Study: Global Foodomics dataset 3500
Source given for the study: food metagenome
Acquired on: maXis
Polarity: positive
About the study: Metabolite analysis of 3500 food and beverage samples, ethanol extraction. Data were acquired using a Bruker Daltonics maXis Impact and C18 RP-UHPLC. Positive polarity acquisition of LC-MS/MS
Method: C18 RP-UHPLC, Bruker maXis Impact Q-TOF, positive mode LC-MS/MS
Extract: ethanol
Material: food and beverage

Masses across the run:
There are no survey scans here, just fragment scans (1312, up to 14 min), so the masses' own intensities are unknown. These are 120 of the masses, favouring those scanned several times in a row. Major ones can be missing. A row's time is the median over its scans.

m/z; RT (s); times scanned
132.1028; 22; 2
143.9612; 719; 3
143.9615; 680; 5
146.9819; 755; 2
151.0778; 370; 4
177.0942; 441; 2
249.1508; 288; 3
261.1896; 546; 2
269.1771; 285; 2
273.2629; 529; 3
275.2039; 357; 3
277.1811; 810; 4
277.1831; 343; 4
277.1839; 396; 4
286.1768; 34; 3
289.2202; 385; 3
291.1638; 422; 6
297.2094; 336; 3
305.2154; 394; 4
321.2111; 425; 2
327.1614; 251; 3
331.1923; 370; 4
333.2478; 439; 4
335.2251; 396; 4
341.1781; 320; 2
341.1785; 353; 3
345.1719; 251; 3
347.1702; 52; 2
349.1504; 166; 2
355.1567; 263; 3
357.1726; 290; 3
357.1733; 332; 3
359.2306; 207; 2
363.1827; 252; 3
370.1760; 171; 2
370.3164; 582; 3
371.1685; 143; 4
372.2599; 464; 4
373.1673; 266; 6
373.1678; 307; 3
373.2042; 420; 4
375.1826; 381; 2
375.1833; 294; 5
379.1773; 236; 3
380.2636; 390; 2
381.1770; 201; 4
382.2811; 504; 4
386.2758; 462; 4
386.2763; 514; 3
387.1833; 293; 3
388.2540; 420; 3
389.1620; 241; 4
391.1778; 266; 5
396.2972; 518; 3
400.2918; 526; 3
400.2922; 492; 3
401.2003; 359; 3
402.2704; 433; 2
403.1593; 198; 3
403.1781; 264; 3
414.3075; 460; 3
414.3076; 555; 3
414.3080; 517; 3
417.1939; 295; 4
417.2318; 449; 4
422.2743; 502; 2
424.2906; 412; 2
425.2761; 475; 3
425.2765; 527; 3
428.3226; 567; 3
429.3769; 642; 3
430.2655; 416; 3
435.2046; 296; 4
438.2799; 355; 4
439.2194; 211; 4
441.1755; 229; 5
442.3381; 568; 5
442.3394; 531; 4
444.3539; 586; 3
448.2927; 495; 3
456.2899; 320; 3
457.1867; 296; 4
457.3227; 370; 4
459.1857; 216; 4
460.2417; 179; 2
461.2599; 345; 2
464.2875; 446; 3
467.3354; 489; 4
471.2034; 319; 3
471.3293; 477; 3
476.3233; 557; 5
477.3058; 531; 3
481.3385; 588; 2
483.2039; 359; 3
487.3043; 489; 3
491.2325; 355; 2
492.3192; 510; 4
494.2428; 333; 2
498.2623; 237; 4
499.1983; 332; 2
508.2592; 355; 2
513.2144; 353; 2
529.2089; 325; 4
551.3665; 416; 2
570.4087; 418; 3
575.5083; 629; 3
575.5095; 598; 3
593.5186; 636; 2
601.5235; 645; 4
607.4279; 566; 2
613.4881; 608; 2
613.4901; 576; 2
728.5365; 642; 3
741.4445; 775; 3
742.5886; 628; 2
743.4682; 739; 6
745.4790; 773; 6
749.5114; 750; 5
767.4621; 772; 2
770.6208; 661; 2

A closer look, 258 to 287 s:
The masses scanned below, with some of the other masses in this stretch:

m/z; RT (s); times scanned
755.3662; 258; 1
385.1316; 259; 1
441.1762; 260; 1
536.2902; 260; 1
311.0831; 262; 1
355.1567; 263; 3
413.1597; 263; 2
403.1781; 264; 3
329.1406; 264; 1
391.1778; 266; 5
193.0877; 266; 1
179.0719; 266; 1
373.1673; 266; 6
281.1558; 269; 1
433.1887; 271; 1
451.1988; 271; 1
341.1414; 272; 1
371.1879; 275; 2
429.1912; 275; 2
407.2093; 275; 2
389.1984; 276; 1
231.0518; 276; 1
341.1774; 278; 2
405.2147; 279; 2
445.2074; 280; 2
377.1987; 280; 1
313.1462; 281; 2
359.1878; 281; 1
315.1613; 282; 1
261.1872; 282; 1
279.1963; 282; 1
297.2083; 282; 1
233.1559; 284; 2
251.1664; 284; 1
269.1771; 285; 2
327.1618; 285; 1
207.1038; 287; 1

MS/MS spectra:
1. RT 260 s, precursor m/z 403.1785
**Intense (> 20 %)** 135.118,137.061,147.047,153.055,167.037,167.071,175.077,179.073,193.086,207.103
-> The ion is C22H27O7+. Estimated probability 1.00.
Peak formulas, by exact mass:
  m/z 207.103 C12H15O3+ (C10H12O4 lost)
  m/z 175.077 C11H11O2+
  m/z 167.071 C9H11O3+
  m/z 153.055 C8H9O3+
  m/z 135.118 C10H15+

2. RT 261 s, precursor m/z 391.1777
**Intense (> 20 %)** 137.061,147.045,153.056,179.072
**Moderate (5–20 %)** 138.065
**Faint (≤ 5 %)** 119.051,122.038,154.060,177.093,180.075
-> Tentatively COc1cc(CCC(=O)CC(O)CCc2cc(O)c(O)c(OC)c2)ccc1O (C21H26O7, [M+H]+). Estimated probability 0.62. Likely class: Diarylheptanoids.
Chance of each structure for C21H26O7 [M+H]+:
  COc1cc(CCC(=O)CC(O)CCc2cc(O)c(O)c(OC)c2)ccc1O (0.62)
  COc1cc(CCC(=O)CC(O)CCc2ccc(O)c(OCO)c2)ccc1O (0.04)
  other (0.34)
Peak formulas, by exact mass:
  m/z 179.072 C10H11O3+
  m/z 153.056 C8H9O3+
  m/z 147.045 C9H7O2+

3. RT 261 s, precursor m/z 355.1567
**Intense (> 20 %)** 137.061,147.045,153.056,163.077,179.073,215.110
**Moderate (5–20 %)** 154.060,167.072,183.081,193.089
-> The ion is C21H23O5+. Estimated probability 0.99.
Peak formulas, by exact mass:
  m/z 215.110 C14H15O2+ (C7H8O3 lost)
  m/z 193.089 C11H13O3+ (C10H10O2 lost)
  m/z 179.073 C10H11O3+ (C11H12O2 lost)
  m/z 167.072 C9H11O3+ (C12H12O2 lost)
  m/z 163.077 C10H11O2+ (C11H12O3 lost)
  m/z 153.056 C8H9O3+
  m/z 147.045 C9H7O2+

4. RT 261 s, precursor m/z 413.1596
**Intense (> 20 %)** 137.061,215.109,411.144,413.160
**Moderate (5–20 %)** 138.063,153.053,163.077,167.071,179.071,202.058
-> Elutes with scan 2, and together they fit one molecule, C21H26O7, as [M+H]+ there and [M+Na]+ here. Tentatively COc1cc(CCC(=O)CC(O)CCc2cc(O)c(O)c(OC)c2)ccc1O (C21H26O7, [M+Na]+). Estimated probability 0.51. Likely class: Diarylheptanoids. This ion alone may not settle the call.
Peak formulas, by exact mass:
  m/z 413.160 C21H26NaO7+ (precursor)
  m/z 215.109 C14H15O2+ (C7H11NaO5 lost)
  m/z 179.071 C10H11O3+
  m/z 167.071 C9H11O3+
  m/z 163.077 C10H11O2+
  m/z 153.053 C6H10NaO3+

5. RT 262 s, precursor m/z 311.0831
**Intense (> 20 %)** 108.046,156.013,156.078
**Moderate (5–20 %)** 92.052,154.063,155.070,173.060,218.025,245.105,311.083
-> Likely Sulfadimethoxine, COc1cc(NS(=O)(=O)c2ccc(N)cc2)nc(OC)n1 (C12H14N4O4S, [M+H]+). Estimated probability 0.79. Likely class: Benzene and substituted derivatives.
Chance of each structure for C12H14N4O4S [M+H]+:
  Sulfadimethoxine, COc1cc(NS(=O)(=O)c2ccc(N)cc2)nc(OC)n1 (0.79)
  sulphamoprine, COc1cc(OC)nc(NS(=O)(=O)c2ccc(N)cc2)n1 (0.09)
  Sulfadoxine, COc1ncnc(NS(=O)(=O)c2ccc(N)cc2)c1OC (0.05)
  other (0.07)
Peak formulas, by exact mass:
  m/z 311.083 C12H15N4O4S+ (precursor)
  m/z 245.105 C12H13N4O2+ (H2O2S lost)
  m/z 218.025 C6H8N3O4S+ (C6H7N lost)
  m/z 156.078 C6H10N3O2+ (C6H5NO2S lost)
  m/z 156.013 C6H6NO2S+ (C6H9N3O2 lost)
  m/z 154.063 C6H8N3O2+ (C6H7NO2S lost)
  m/z 108.046 C6H6NO+

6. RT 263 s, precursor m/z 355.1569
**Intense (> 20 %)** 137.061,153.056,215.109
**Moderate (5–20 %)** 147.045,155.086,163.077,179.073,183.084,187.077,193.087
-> The ion is C21H23O5+. Estimated probability 0.99.
Peak formulas, by exact mass:
  m/z 215.109 C14H15O2+ (C7H8O3 lost)
  m/z 193.087 C11H13O3+ (C10H10O2 lost)
  m/z 187.077 C12H11O2+ (C9H12O3 lost)
  m/z 163.077 C10H11O2+ (C11H12O3 lost)
  m/z 153.056 C8H9O3+
  m/z 147.045 C9H7O2+

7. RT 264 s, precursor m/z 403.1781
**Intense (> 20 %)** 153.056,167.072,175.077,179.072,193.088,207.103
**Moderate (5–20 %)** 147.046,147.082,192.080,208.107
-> The ion is C22H27O7+. Estimated probability 1.00.
Peak formulas, by exact mass:
  m/z 207.103 C12H15O3+ (C10H12O4 lost)
  m/z 193.088 C11H13O3+
  m/z 179.072 C10H11O3+
  m/z 175.077 C11H11O2+
  m/z 167.072 C9H11O3+
  m/z 153.056 C8H9O3+
  m/z 147.082 C10H11O+
  m/z 147.046 C9H7O2+

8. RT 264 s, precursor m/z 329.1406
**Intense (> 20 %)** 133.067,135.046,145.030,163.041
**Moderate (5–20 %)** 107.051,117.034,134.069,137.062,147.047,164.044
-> Ion C19H21O5+, likely [M+H]+ of C19H20O5; structure open. Estimated probability 0.96. Likely class: Diarylheptanoids.
Chance of each structure for C19H20O5 [M+H]+:
  O=C(C=Cc1ccc(O)c(O)c1)CC(O)CCc1ccc(O)cc1 (0.49)
  other (0.51)
Peak formulas, by exact mass:
  m/z 163.041 C9H7O3+ (C10H14O2 lost)
  m/z 145.030 C9H5O2+ (C10H16O3 lost)
  m/z 133.067 C9H9O+ (C10H12O4 lost)
  m/z 117.034 C8H5O+
  m/z 107.051 C7H7O+

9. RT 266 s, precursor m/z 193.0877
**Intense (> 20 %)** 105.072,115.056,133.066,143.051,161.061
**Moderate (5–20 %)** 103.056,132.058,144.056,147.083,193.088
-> Losses from the precursor: CH2O2 to 147.083. Low-mass fragments fit 115.056 C9H7+. No formula scored well. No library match.

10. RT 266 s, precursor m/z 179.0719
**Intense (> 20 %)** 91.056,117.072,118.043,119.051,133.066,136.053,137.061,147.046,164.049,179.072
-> Losses from the precursor: CH4O to 147.046, C2H4O2 to 119.051. No formula scored well. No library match.

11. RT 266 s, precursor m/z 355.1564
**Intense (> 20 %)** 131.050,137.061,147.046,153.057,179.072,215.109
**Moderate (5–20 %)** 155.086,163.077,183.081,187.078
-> The ion is C21H23O5+. Estimated probability 0.99.
Peak formulas, by exact mass:
  m/z 215.109 C14H15O2+ (C7H8O3 lost)
  m/z 187.078 C12H11O2+ (C9H12O3 lost)
  m/z 183.081 C13H11O+ (C8H12O4 lost)
  m/z 179.072 C10H11O3+ (C11H12O2 lost)
  m/z 163.077 C10H11O2+ (C11H12O3 lost)
  m/z 155.086 C12H11+
  m/z 153.057 C8H9O3+
  m/z 147.046 C9H7O2+
  m/z 131.050 C9H7O+

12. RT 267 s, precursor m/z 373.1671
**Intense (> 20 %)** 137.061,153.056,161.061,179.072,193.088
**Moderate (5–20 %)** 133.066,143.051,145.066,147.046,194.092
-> Tentatively COc1cc(CCC(=O)CC(O)CCc2cc(O)c(O)c(OC)c2)ccc1O (C21H26O7, [M+H-H2O]+). Estimated probability 0.52. Likely class: Diarylheptanoids.
Chance of each structure for C21H26O7 [M+H-H2O]+:
  COc1cc(CCC(=O)CC(O)CCc2cc(O)c(O)c(OC)c2)ccc1O (0.52)
  other (0.48)
Peak formulas, by exact mass:
  m/z 193.088 C11H13O3+ (C10H12O3 lost)
  m/z 179.072 C10H11O3+ (C11H14O3 lost)
  m/z 161.061 C10H9O2+
  m/z 153.056 C8H9O3+
  m/z 147.046 C9H7O2+
  m/z 145.066 C10H9O+
  m/z 143.051 C10H7O+
  m/z 133.066 C9H9O+

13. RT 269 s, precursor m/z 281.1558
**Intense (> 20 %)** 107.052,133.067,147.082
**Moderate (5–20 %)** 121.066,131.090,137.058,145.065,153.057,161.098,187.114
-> Low-mass fragments fit 121.066 C8H9O+. No formula scored well. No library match.

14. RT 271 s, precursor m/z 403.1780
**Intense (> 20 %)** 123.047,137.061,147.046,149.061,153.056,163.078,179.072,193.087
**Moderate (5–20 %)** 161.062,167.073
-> Ion C22H27O7+, likely [M+H]+ of C22H26O7; structure open. Estimated probability 0.81. Likely class: Diarylheptanoids.
Chance of each structure for C22H28O8 [M+H-H2O]+:
  COc1cc(CCC(CC(O)CCc2ccc(O)c(O)c2)OC(C)=O)cc(O)c1O (0.13)
  COc1cc(CCC(O)CC(CCc2ccc(O)c(O)c2)OC(C)=O)cc(O)c1O (0.08)
  other (0.79)
Peak formulas, by exact mass:
  m/z 193.087 C11H13O3+
  m/z 179.072 C10H11O3+
  m/z 163.078 C10H11O2+
  m/z 161.062 C10H9O2+
  m/z 153.056 C8H9O3+
  m/z 149.061 C9H9O2+
  m/z 147.046 C9H7O2+

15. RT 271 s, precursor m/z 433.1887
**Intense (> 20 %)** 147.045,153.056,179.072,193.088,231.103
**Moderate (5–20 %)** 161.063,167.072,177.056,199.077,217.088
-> Ion C23H29O8+, likely [M+H]+ of C23H28O8; structure open. Estimated probability 0.84. Likely class: Diarylheptanoids.
Peak formulas, by exact mass:
  m/z 231.103 C14H15O3+
  m/z 217.088 C13H13O3+
  m/z 199.077 C13H11O2+
  m/z 193.088 C11H13O3+
  m/z 179.072 C10H11O3+
  m/z 177.056 C10H9O3+
  m/z 167.072 C9H11O3+
  m/z 153.056 C8H9O3+
  m/z 147.045 C9H7O2+

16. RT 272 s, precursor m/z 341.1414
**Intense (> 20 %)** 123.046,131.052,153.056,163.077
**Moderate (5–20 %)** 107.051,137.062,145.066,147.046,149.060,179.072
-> Low-mass fragments fit 153.056 C8H9O3+, 123.046 C7H7O2+. No formula scored well. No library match.

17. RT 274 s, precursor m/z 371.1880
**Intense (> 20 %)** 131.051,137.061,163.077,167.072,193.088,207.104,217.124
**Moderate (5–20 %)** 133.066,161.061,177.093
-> The ion is C22H27O5+. May be an in-source fragment. Estimated probability 1.00.
Peak formulas, by exact mass:
  m/z 217.124 C14H17O2+ (C8H10O3 lost)
  m/z 207.104 C12H15O3+ (C10H12O2 lost)
  m/z 193.088 C11H13O3+ (C11H14O2 lost)
  m/z 177.093 C11H13O2+ (C11H14O3 lost)
  m/z 167.072 C9H11O3+
  m/z 163.077 C10H11O2+
  m/z 161.061 C10H9O2+
  m/z 133.066 C9H9O+
  m/z 131.051 C9H7O+

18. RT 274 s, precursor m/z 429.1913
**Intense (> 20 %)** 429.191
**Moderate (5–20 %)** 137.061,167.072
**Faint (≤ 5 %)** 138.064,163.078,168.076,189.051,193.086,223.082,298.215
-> Ion C22H30NaO7+, likely [M+Na]+ of C22H30O7; structure open. This ion alone may not settle the call. Estimated probability 0.76.
Peak formulas, by exact mass:
  m/z 429.191 C22H30NaO7+ (precursor)
  m/z 193.086 C9H14NaO3+
  m/z 167.072 C9H11O3+

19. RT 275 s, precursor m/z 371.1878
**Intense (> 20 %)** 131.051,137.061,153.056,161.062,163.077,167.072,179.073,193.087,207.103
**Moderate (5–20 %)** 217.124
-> The ion is C22H27O5+. May be an in-source fragment. Estimated probability 1.00.
Peak formulas, by exact mass:
  m/z 217.124 C14H17O2+ (C8H10O3 lost)
  m/z 207.103 C12H15O3+ (C10H12O2 lost)
  m/z 193.087 C11H13O3+ (C11H14O2 lost)
  m/z 179.073 C10H11O3+ (C12H16O2 lost)
  m/z 167.072 C9H11O3+
  m/z 163.077 C10H11O2+
  m/z 161.062 C10H9O2+
  m/z 153.056 C8H9O3+
  m/z 131.051 C9H7O+

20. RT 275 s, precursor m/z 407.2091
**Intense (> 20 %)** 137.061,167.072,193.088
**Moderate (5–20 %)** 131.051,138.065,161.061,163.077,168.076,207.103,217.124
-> Elutes with scan 18, and the two masses fit one molecule, C22H30O7, as [M+Na]+ there and [M+H]+ here. Tentatively COc1cc(CCC(O)CC(O)CCc2cc(OC)c(O)c(OC)c2)ccc1O (C22H30O7, [M+H]+). Estimated probability 0.66. Likely class: Diarylheptanoids.
Chance of each structure for C22H30O7 [M+H]+:
  COc1cc(CCC(O)CC(O)CCc2cc(OC)c(O)c(OC)c2)ccc1O (0.66)
  other (0.34)
Peak formulas, by exact mass:
  m/z 217.124 C14H17O2+ (C8H14O5 lost)
  m/z 207.103 C12H15O3+
  m/z 193.088 C11H13O3+
  m/z 167.072 C9H11O3+
  m/z 163.077 C10H11O2+
  m/z 161.061 C10H9O2+
  m/z 131.051 C9H7O+

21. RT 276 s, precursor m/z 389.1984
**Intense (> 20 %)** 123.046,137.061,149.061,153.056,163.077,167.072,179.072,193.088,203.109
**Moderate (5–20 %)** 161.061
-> Ion C22H29O6+, likely [M+H]+ of C22H28O6; structure open. Estimated probability 0.82.
Peak formulas, by exact mass:
  m/z 203.109 C13H15O2+ (C9H14O4 lost)
  m/z 193.088 C11H13O3+ (C11H16O3 lost)
  m/z 179.072 C10H11O3+
  m/z 167.072 C9H11O3+
  m/z 163.077 C10H11O2+
  m/z 161.061 C10H9O2+
  m/z 153.056 C8H9O3+
  m/z 149.061 C9H9O2+
  m/z 123.046 C7H7O2+

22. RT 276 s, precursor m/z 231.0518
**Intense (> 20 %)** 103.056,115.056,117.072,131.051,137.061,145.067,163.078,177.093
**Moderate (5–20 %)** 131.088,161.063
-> No formula scored well. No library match.

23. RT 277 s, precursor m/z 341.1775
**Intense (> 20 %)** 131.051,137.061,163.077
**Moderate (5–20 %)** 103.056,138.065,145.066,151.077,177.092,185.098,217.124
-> The ion is C21H25O4+. Estimated probability 1.00.
Peak formulas, by exact mass:
  m/z 217.124 C14H17O2+ (C7H8O2 lost)
  m/z 185.098 C13H13O+ (C8H12O3 lost)
  m/z 177.092 C11H13O2+ (C10H12O2 lost)
  m/z 163.077 C10H11O2+ (C11H14O2 lost)
  m/z 151.077 C9H11O2+ (C12H14O2 lost)
  m/z 145.066 C10H9O+ (C11H16O3 lost)
  m/z 131.051 C9H7O+

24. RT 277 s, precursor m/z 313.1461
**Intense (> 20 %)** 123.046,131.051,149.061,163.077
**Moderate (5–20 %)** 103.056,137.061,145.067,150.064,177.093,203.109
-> The ion is C19H21O4+. Estimated probability 1.00.
Peak formulas, by exact mass:
  m/z 203.109 C13H15O2+ (C6H6O2 lost)
  m/z 177.093 C11H13O2+ (C8H8O2 lost)
  m/z 163.077 C10H11O2+ (C9H10O2 lost)
  m/z 149.061 C9H9O2+ (C10H12O2 lost)
  m/z 145.067 C10H9O+ (C9H12O3 lost)
  m/z 131.051 C9H7O+ (C10H14O3 lost)
  m/z 123.046 C7H7O2+ (C12H14O2 lost)

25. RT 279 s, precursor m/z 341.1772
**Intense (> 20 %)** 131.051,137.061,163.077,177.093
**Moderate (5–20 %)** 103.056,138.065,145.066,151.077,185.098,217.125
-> The ion is C21H25O4+. Estimated probability 1.00.
Peak formulas, by exact mass:
  m/z 217.125 C14H17O2+ (C7H8O2 lost)
  m/z 185.098 C13H13O+ (C8H12O3 lost)
  m/z 177.093 C11H13O2+ (C10H12O2 lost)
  m/z 163.077 C10H11O2+ (C11H14O2 lost)
  m/z 151.077 C9H11O2+ (C12H14O2 lost)
  m/z 145.066 C10H9O+ (C11H16O3 lost)
  m/z 131.051 C9H7O+
  m/z 103.056 C8H7+

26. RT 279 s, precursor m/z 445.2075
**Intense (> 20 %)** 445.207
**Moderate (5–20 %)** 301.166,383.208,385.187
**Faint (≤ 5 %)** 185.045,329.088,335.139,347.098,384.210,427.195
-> Ion C19H34NaO10+, likely [M+Na]+ of C19H34O10; structure open. Estimated probability 0.98.
Peak formulas, by exact mass:
  m/z 445.207 C19H34NaO10+ (precursor)
  m/z 427.195 C19H32NaO9+ (H2O lost)
  m/z 385.187 C17H30NaO8+ (C2H4O2 lost)
  m/z 383.208 C18H32NaO7+ (CH2O3 lost)
  m/z 347.098 C12H20NaO10+ (C7H14 lost)
  m/z 329.088 C12H18NaO9+ (C7H16O lost)
  m/z 185.045 C8H9O5+

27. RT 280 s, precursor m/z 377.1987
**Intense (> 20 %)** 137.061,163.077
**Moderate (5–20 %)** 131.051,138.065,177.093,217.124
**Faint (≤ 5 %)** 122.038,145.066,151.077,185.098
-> Likely Octahydrocurcumin, COc1cc(CCC(O)CC(O)CCc2ccc(O)c(OC)c2)ccc1O (C21H28O6, [M+H]+). Estimated probability 0.79. Likely class: Diarylheptanoids.
Chance of each structure for C21H28O6 [M+H]+:
  Octahydrocurcumin, COc1cc(CCC(O)CC(O)CCc2ccc(O)c(OC)c2)ccc1O (0.79)
  other (0.21)
Peak formulas, by exact mass:
  m/z 217.124 C14H17O2+ (C7H12O4 lost)
  m/z 185.098 C13H13O+ (C8H16O5 lost)
  m/z 177.093 C11H13O2+
  m/z 163.077 C10H11O2+
  m/z 131.051 C9H7O+

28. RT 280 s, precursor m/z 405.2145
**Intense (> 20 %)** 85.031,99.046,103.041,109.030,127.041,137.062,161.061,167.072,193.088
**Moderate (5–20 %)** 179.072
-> Best ion formula, uncertain: C19H33O9+. This scan alone may not settle the call. Estimated probability 0.63.
Peak formulas, by exact mass:
  m/z 193.088 C11H13O3+
  m/z 179.072 C10H11O3+
  m/z 167.072 C9H11O3+
  m/z 161.061 C10H9O2+
  m/z 127.041 C6H7O3+
  m/z 109.030 C6H5O2+
  m/z 99.046 C5H7O2+

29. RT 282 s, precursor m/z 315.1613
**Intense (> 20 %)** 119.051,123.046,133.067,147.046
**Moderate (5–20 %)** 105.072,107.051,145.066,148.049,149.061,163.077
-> Low-mass fragments fit 123.046 C7H7O2+, 105.072 C8H9+. No formula scored well. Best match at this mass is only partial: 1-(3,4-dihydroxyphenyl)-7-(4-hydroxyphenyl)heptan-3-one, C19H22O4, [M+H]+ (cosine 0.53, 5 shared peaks).

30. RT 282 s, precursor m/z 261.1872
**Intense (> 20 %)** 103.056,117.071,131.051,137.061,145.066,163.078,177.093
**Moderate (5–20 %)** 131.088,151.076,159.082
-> Tentatively Paradol, CCCCCCCC(=O)CCc1ccc(O)c(OC)c1 or a related isomer (C17H26O3, [M+H-H2O]+). Estimated probability 0.52. Likely class: Phenols.
Chance of each structure for C17H26O3 [M+H-H2O]+:
  Paradol, CCCCCCCC(=O)CCc1ccc(O)c(OC)c1 (0.39)
  other (0.61)
Peak formulas, by exact mass:
  m/z 177.093 C11H13O2+ (C6H12 lost)
  m/z 163.078 C10H11O2+ (C7H14 lost)
  m/z 159.082 C11H11O+ (C6H14O lost)
  m/z 151.076 C9H11O2+ (C8H14 lost)
  m/z 145.066 C10H9O+ (C7H16O lost)
  m/z 131.051 C9H7O+ (C8H18O lost)
  m/z 117.071 C9H9+ (C8H16O2 lost)

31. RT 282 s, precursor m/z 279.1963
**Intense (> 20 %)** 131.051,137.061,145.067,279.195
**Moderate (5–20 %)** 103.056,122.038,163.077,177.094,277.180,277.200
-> Appears at about the same time as scan 30, and the two masses fit one molecule, C17H26O3, as [M+H-H2O]+ there and [M+H]+ here. Without that clue: Tentative formulas, best first: C17H27O3+ 0.67. Assuming C17H27O3+: assigned ions: 163.077 C10H11O2+, 131.051 C9H7O+. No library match.

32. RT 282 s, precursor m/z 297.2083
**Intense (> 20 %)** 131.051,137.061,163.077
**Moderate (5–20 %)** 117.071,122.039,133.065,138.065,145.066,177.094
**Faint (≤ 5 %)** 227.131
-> Tentatively [6]-Gingerdiol, CCCCCC(O)CC(O)CCc1ccc(O)c(OC)c1 or a related isomer (C17H28O4, [M+H]+). Estimated probability 0.52. Likely class: Phenols.
Chance of each structure for C17H28O4 [M+H]+:
  [6]-Gingerdiol, CCCCCC(O)CC(O)CCc1ccc(O)c(OC)c1 (0.49)
  1-(4-hydroxy-3-methoxyphenyl)-6-methylnonane-3,5-diol, CCCC(C)C(O)CC(O)CCc1ccc(O)c(OC)c1 (0.06)
  1-(4-hydroxy-3-methoxyphenyl)decane-5,5-diol, CCCCCC(O)(O)CCCCc1ccc(O)c(OC)c1 (0.04)
  other (0.41)
Peak formulas, by exact mass:
  m/z 163.077 C10H11O2+
  m/z 145.066 C10H9O+
  m/z 133.065 C9H9O+
  m/z 117.071 C9H9+

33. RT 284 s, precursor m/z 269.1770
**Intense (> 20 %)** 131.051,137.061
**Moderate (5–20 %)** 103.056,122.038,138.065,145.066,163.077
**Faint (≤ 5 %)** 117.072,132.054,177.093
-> Tentatively [4]-Gingerdiol, CCCC(O)CC(O)CCc1ccc(O)c(OC)c1 (C15H24O4, [M+H]+). Estimated probability 0.57. Likely class: Phenols.
Chance of each structure for C15H24O4 [M+H]+:
  [4]-Gingerdiol, CCCC(O)CC(O)CCc1ccc(O)c(OC)c1 (0.57)
  4-(3-hydroxy-5-methoxyheptyl)-2-methoxyphenol, CCC(CC(O)CCc1ccc(O)c(OC)c1)OC (0.03)
  other (0.40)
Peak formulas, by exact mass:
  m/z 145.066 C10H9O+
  m/z 131.051 C9H7O+

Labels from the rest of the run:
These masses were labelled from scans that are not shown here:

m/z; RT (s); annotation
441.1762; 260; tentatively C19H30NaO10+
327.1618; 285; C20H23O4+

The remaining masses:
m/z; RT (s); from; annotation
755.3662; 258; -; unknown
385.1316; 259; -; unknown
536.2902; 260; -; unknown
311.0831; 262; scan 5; likely Sulfadimethoxine, C12H14N4O4S [M+H]+, often an added standard
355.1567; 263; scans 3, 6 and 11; C21H23O5+
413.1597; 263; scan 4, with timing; probably [M+Na]+ of the molecule that gives 391.1778 (C21H26O7)
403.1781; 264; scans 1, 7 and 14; probably C22H26O7 [M+H]+
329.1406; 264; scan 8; probably C19H20O5 [M+H]+
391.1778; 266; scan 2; tentatively COc1cc(CCC(=O)CC(O)CCc2cc(O)c(O)c(OC)c2)ccc1O, C21H26O7 [M+H]+
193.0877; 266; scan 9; unknown
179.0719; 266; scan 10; unknown
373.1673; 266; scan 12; tentatively COc1cc(CCC(=O)CC(O)CCc2cc(O)c(O)c(OC)c2)ccc1O, C21H26O7 [M+H-H2O]+
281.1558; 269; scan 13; unknown
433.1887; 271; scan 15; probably C23H28O8 [M+H]+
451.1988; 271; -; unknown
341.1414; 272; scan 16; unknown
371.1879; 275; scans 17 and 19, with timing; probably [M+H-2H2O]+ of the molecule that gives 407.2093 (C22H30O7)
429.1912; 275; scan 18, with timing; probably [M+Na]+ of the molecule that gives 407.2093 (C22H30O7)
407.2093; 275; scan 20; tentatively COc1cc(CCC(O)CC(O)CCc2cc(OC)c(O)c(OC)c2)ccc1O, C22H30O7 [M+H]+
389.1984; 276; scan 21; probably C22H28O6 [M+H]+
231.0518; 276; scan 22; unknown
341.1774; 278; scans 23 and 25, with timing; probably [M+H-2H2O]+ of the molecule that gives 377.1987 (likely Octahydrocurcumin)
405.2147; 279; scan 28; tentatively C19H33O9+
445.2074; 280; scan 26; probably C19H34O10 [M+Na]+
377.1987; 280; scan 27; likely Octahydrocurcumin, C21H28O6 [M+H]+
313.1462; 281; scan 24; C19H21O4+
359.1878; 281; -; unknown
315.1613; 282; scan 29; unknown
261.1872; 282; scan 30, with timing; tentatively Paradol or an isomer, C17H26O3 [M+H-H2O]+, though it may just be [M+H-2H2O]+ of the molecule that gives 297.2083 (tentatively [6]-Gingerdiol or an isomer)
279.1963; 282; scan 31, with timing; probably [M+H-H2O]+ of the molecule that gives 297.2083 (tentatively [6]-Gingerdiol or an isomer)
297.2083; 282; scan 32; tentatively [6]-Gingerdiol or an isomer, C17H28O4 [M+H]+
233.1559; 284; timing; probably [M+H-2H2O]+ of the molecule that gives 269.1771 (tentatively [4]-Gingerdiol)
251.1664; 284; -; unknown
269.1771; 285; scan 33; tentatively [4]-Gingerdiol, C15H24O4 [M+H]+
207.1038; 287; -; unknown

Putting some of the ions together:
- At 266 s, 2 masses probably come from one molecule, tentatively COc1cc(CCC(=O)CC(O)CCc2cc(O)c(O)c(OC)c2)ccc1O (C21H26O7): 391.1778 [M+H]+ and 413.1597 [M+Na]+.
- At 275 s, 3 masses probably come from one molecule, tentatively COc1cc(CCC(O)CC(O)CCc2cc(OC)c(O)c(OC)c2)ccc1O (C22H30O7): 407.2093 [M+H]+, 429.1912 [M+Na]+ and 371.1879 [M+H-2H2O]+.
- At 280 s, 2 masses probably come from one molecule, likely Octahydrocurcumin (C21H28O6): 377.1987 [M+H]+ and 341.1774 [M+H-2H2O]+.
- At 282 s, 2 masses probably come from one molecule, tentatively [6]-Gingerdiol or an isomer (C17H28O4): 297.2083 [M+H]+ and 279.1963 [M+H-H2O]+.
- At 285 s, 2 masses probably come from one molecule, tentatively [4]-Gingerdiol (C15H24O4): 269.1771 [M+H]+ and 233.1559 [M+H-2H2O]+.